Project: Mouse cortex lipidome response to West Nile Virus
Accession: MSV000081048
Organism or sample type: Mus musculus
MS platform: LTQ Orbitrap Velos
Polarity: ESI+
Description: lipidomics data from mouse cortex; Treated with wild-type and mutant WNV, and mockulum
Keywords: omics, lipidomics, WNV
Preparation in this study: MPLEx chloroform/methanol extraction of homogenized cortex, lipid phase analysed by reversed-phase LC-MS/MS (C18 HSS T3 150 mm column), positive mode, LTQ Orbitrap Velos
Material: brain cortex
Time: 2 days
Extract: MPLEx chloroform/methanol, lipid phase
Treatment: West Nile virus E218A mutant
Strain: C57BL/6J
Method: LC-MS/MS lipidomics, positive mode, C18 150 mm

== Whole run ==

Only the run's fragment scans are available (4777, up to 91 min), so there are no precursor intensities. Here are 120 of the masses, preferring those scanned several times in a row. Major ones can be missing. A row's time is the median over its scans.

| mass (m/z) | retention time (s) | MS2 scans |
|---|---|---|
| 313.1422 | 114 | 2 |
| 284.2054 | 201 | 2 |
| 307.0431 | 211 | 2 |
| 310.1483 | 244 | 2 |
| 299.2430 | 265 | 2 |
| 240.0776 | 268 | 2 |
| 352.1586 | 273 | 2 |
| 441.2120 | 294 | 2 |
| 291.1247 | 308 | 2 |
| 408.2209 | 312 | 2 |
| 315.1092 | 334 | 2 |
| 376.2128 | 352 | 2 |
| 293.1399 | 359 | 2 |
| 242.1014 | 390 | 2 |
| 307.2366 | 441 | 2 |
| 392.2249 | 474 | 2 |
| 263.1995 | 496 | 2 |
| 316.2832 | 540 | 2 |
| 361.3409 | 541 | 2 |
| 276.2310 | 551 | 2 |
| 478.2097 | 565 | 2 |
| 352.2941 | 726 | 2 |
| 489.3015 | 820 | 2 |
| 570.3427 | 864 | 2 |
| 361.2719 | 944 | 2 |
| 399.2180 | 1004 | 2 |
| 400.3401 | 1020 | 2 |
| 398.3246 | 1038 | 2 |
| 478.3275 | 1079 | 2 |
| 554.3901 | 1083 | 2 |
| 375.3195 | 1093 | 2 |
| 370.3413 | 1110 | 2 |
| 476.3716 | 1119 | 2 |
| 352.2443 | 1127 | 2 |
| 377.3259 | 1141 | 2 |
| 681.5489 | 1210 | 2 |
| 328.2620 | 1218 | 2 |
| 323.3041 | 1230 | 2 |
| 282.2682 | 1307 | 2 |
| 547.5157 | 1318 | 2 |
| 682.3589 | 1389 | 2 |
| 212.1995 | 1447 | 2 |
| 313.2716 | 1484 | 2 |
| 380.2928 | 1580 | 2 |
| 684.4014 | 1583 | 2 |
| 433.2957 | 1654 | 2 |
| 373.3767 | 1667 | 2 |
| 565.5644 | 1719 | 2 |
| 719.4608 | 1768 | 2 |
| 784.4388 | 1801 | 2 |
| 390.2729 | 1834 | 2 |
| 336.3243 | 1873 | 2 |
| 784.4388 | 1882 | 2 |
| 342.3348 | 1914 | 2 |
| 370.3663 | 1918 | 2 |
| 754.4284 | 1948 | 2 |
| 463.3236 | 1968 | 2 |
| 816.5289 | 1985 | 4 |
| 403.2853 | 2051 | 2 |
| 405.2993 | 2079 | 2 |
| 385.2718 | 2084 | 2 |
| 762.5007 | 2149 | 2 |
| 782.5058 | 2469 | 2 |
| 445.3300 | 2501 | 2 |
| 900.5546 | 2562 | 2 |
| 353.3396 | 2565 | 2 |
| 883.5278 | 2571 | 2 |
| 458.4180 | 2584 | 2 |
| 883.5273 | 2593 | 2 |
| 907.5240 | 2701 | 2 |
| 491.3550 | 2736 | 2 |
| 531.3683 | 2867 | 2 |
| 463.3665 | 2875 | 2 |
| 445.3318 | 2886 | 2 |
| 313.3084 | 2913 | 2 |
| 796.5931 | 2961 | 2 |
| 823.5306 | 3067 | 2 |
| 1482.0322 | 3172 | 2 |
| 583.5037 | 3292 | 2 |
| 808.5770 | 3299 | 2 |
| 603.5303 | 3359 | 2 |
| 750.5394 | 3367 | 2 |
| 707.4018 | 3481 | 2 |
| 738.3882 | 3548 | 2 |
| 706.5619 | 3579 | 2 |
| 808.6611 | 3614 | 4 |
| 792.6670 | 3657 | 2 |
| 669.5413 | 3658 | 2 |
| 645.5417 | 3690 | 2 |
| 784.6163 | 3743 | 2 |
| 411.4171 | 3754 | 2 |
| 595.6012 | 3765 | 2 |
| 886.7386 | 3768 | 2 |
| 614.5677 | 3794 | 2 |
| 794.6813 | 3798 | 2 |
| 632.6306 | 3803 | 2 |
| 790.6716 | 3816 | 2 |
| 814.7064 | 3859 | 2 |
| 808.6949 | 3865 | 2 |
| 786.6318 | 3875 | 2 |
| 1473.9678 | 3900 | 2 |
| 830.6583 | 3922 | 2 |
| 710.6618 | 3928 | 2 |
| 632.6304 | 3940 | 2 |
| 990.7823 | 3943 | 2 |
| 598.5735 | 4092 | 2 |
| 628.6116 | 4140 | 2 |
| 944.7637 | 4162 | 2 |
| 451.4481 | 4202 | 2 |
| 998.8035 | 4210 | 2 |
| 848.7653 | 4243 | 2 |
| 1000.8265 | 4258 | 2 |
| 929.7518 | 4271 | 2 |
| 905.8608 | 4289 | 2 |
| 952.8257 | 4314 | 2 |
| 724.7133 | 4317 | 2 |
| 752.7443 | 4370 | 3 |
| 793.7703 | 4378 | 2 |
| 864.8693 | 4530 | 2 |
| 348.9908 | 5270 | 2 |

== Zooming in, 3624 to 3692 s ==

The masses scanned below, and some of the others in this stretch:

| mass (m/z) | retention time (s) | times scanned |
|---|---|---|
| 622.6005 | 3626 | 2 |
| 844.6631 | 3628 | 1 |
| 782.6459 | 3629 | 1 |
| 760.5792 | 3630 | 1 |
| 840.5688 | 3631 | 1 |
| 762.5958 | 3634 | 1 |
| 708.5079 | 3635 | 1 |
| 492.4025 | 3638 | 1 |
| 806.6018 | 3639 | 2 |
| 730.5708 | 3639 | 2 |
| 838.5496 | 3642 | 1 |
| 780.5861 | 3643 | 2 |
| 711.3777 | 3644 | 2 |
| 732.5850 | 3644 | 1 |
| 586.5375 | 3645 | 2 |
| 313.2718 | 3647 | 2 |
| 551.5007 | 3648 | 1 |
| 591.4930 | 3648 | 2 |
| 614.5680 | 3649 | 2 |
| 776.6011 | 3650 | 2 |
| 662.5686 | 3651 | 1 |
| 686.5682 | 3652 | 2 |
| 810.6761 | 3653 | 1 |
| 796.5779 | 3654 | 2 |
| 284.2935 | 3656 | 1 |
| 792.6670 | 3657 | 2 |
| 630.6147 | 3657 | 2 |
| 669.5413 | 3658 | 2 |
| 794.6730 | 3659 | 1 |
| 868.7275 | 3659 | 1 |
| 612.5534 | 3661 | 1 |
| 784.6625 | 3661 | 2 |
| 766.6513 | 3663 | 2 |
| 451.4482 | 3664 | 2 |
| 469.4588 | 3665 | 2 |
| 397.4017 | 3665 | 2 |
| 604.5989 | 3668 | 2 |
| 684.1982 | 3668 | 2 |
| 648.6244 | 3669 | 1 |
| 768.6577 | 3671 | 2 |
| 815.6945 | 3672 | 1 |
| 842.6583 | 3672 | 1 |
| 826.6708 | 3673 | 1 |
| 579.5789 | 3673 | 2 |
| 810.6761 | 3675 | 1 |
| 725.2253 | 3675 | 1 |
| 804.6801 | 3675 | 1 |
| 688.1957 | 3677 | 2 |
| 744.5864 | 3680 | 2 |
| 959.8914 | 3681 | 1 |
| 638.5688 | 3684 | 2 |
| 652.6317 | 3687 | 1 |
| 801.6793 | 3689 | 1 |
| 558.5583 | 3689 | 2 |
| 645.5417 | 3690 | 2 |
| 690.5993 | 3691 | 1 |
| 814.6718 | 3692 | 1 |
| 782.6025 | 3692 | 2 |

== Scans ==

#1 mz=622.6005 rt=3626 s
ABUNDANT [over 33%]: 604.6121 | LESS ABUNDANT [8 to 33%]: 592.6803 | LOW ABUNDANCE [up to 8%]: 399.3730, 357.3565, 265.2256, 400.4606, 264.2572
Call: Reads as inorganic or metal-containing ion. A better scan would help confirm this. (p = 0.78)

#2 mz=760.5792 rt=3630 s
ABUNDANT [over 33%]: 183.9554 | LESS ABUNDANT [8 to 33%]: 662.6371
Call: Tentative composition C42H83NO8P+. (p = 0.71)

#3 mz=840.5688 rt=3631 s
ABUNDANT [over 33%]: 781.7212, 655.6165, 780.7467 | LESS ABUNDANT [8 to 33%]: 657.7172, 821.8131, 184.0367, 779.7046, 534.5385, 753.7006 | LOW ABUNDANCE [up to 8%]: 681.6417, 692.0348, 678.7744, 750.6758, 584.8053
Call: Tentative composition C46H83NO10P+. A better scan would help confirm this.

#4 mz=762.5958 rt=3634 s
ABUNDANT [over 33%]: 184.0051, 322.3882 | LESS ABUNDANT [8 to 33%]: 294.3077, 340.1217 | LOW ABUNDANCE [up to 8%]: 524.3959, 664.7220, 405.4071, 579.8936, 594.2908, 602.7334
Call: Tentative composition C42H85NO8P+. Much of the strong signal is not assigned to this ion.

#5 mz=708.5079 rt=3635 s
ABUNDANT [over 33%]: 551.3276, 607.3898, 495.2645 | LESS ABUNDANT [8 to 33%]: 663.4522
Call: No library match. Ranked ion formulas (unconfirmed): C44H71NO4P+, score 0.13. Precursor loses C2H7N to 663.4522.

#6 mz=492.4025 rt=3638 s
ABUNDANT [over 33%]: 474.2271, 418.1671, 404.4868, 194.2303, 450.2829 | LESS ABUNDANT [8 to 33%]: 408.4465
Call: Tentative composition C30H54NO4+. A better scan would help confirm this.

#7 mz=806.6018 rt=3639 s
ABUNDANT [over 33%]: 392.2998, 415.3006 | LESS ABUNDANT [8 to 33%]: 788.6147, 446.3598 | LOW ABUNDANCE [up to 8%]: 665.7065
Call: Composition C47H85NO7P+; not identified further. A better scan would help confirm this.

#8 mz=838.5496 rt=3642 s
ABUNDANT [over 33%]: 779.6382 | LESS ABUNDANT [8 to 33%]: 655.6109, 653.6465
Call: Tentative composition C46H79NO10P+. What was isolated is the M+2 isotope of that ion.

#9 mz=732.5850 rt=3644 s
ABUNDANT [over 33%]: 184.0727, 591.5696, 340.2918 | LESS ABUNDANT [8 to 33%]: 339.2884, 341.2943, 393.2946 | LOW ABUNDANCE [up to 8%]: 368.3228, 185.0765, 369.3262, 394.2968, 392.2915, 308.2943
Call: Tentative composition C41H83NO7P+. (p = 0.81).
Peaks: 184.0727: C5H15NO4P+ | 308.2943: C20H38NO+ | 339.2884: C21H39O3+ | 392.2915: C20H43NO4P+ | 591.5696: C39H75O3+

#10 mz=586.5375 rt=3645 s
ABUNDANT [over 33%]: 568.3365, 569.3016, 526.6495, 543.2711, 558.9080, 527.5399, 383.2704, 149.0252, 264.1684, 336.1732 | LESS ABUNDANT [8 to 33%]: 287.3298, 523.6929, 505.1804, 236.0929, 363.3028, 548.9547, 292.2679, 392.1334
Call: Tentative composition C35H72NO5+.

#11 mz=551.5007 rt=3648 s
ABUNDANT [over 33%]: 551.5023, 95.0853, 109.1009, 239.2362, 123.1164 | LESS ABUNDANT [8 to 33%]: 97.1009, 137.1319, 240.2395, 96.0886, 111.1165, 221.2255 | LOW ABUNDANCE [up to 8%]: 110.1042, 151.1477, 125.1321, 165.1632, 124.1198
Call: Composition C35H67O4+; not identified further. (p = 1.00).
Peaks: 95.0853: C7H11+ | 97.1009: C7H13+ | 109.1009: C8H13+ | 111.1165: C8H15+ | 123.1164: C9H15+ | 125.1321: C9H17+ | 137.1319: C10H17+ | 151.1477: C11H19+ | 165.1632: C12H21+ | 221.2255: C16H29+ | 239.2362: C16H31O+ | 551.5023: C35H67O4+ precursor

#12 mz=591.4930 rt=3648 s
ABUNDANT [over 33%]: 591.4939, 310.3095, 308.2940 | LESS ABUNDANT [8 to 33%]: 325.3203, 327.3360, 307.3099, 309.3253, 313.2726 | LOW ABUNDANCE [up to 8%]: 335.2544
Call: Tentative composition C35H68NaO5+. Much of the strong signal is not assigned to this ion.

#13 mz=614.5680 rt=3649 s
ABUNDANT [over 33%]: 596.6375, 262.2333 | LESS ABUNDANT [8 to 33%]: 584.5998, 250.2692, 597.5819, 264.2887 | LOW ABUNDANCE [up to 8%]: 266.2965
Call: Tentative composition C37H76NO5+. A better scan would help confirm this.

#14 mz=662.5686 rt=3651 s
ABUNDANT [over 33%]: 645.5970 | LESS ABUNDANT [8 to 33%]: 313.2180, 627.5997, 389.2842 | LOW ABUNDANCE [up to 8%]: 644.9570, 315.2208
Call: Tentative composition C41H76NO5+. A better scan would help confirm this. Much of the strong signal is not assigned to this ion.

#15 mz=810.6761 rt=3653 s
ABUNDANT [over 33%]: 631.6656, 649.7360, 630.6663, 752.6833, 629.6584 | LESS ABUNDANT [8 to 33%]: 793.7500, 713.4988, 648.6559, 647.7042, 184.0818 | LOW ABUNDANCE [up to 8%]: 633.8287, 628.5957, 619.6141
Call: Tentative composition C48H92NO8+.

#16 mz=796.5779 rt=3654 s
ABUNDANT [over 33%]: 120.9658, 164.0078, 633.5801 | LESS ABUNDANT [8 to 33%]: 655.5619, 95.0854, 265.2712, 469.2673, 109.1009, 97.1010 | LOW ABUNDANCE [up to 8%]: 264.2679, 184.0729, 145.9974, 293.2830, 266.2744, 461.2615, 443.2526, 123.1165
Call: Tentative composition C43H84NNaO8P+. (p = 0.71).
Peaks: 95.0854: C7H11+ | 97.1010: C7H13+ | 109.1009: C8H13+ | 123.1165: C9H15+ | 145.9974: C2H6NNaO3P+ | 164.0078: C2H8NNaO4P+ | 264.2679: C18H34N+ | 293.2830: C20H37O+ | 461.2615: C21H43NaO7P+ | 469.2673: C23H43NaO6P+ | 655.5619: C41H76NaO4+

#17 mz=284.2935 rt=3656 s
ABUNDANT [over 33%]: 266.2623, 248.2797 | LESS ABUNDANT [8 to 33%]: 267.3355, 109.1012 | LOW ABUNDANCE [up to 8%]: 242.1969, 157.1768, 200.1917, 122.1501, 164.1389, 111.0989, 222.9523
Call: Tentative composition C18H38NO+.

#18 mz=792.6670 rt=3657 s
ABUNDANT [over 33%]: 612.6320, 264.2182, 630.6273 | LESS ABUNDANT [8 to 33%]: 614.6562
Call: Composition C48H90NO7+; not identified further. A better scan would help confirm this.

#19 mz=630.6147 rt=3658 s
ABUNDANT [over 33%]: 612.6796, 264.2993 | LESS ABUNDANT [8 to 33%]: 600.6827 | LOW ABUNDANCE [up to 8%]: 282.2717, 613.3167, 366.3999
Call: Composition C42H80NO2+; not identified further. A better scan would help confirm this. Much of the strong signal is not assigned to this ion.

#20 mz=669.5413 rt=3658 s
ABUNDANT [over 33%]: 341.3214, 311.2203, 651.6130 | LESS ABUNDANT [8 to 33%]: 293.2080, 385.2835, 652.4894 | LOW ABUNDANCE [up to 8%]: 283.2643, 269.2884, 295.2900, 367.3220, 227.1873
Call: Composition C43H73O5+; not identified further. A better scan would help confirm this.

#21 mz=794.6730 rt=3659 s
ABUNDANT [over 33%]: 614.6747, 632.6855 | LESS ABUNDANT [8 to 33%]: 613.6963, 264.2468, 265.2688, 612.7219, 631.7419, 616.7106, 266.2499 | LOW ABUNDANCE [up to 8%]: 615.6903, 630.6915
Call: Composition C48H90NO7+; not identified further. What was isolated is the M+2 isotope of that ion.

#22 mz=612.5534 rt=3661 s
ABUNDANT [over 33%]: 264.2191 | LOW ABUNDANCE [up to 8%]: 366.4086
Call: Tentative composition C37H74NO5+. A better scan would help confirm this.

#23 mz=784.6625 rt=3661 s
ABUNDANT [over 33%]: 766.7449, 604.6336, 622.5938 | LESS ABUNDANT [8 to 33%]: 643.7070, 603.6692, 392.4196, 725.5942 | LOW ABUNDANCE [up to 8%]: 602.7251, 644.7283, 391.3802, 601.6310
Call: Tentative composition C46H90NO8+.

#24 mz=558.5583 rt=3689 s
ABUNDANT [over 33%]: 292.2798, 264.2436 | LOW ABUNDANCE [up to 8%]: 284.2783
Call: Composition C38H72NO+; not identified further. A better scan would help confirm this.

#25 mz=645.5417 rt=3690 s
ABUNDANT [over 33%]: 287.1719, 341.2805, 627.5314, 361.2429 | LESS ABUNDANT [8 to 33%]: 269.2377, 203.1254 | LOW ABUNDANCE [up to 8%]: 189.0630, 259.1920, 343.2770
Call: Tentative composition C41H73O5+. A better scan would help confirm this. Much of the strong signal is not assigned to this ion.

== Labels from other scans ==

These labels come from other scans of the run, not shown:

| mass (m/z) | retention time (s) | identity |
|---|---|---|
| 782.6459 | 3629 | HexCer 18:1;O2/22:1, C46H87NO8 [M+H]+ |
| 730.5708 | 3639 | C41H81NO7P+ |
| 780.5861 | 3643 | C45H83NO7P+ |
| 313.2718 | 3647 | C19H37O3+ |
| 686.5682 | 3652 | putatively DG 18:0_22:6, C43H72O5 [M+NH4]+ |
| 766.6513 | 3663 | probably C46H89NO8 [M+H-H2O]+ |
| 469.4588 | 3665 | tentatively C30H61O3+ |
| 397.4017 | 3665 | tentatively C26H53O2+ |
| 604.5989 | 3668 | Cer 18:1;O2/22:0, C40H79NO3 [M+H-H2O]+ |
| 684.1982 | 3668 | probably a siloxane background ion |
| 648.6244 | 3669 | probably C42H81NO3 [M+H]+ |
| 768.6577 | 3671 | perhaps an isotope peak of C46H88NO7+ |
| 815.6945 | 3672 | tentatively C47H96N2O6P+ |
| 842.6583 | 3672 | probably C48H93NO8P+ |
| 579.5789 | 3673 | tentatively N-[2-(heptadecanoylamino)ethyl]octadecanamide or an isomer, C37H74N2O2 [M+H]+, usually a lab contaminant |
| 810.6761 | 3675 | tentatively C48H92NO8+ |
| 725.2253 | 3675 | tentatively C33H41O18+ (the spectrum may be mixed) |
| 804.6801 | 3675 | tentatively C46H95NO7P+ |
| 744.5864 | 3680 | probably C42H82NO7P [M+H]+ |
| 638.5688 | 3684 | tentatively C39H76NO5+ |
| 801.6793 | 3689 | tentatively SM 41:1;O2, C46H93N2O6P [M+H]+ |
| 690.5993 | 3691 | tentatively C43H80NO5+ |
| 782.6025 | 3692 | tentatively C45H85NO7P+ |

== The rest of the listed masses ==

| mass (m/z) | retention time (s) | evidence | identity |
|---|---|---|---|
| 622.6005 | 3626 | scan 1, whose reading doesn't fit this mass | unknown |
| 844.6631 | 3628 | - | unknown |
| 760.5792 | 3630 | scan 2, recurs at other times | tentatively C42H83NO8P+ (perhaps background, or a peak's tail) |
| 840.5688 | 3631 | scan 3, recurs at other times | tentatively C46H83NO10P+ (perhaps background, or a peak's tail) |
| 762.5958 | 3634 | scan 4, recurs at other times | tentatively C42H85NO8P+ (the spectrum may be mixed) (perhaps background, or a peak's tail) |
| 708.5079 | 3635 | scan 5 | unknown |
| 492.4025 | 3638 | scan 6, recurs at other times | tentatively C30H54NO4+ (perhaps background, or a peak's tail) |
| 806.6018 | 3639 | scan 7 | probably C47H85NO7P+ |
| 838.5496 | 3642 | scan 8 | perhaps an isotope peak of C46H79NO10P+ |
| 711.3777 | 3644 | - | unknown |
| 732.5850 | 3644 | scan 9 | tentatively C41H83NO7P+ |
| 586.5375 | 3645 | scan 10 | tentatively C35H72NO5+ |
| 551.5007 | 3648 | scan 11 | C35H67O4+ |
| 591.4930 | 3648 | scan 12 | tentatively C35H68NaO5+ (the spectrum may be mixed) |
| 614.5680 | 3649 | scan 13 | tentatively C37H76NO5+ |
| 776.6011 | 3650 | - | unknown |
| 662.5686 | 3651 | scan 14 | tentatively C41H76NO5+ (the spectrum may be mixed) |
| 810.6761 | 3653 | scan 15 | tentatively C48H92NO8+ |
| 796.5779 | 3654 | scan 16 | tentatively C43H84NNaO8P+ |
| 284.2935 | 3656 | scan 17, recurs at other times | tentatively C18H38NO+ (perhaps background, or a peak's tail) |
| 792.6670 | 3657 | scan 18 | probably C48H90NO7+ |
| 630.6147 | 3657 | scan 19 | probably C42H80NO2+ (the spectrum may be mixed) |
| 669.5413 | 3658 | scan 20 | probably C43H73O5+ |
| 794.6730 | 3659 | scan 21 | perhaps an isotope peak of C48H90NO7+ |
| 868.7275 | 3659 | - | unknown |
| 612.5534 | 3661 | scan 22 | tentatively C37H74NO5+ |
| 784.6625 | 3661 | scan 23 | tentatively C46H90NO8+ |
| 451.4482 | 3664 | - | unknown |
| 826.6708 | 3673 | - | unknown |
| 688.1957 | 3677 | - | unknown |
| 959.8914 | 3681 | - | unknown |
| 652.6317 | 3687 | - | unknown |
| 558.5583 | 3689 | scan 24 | probably C38H72NO+ |
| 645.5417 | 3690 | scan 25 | tentatively C41H73O5+ (the spectrum may be mixed) |
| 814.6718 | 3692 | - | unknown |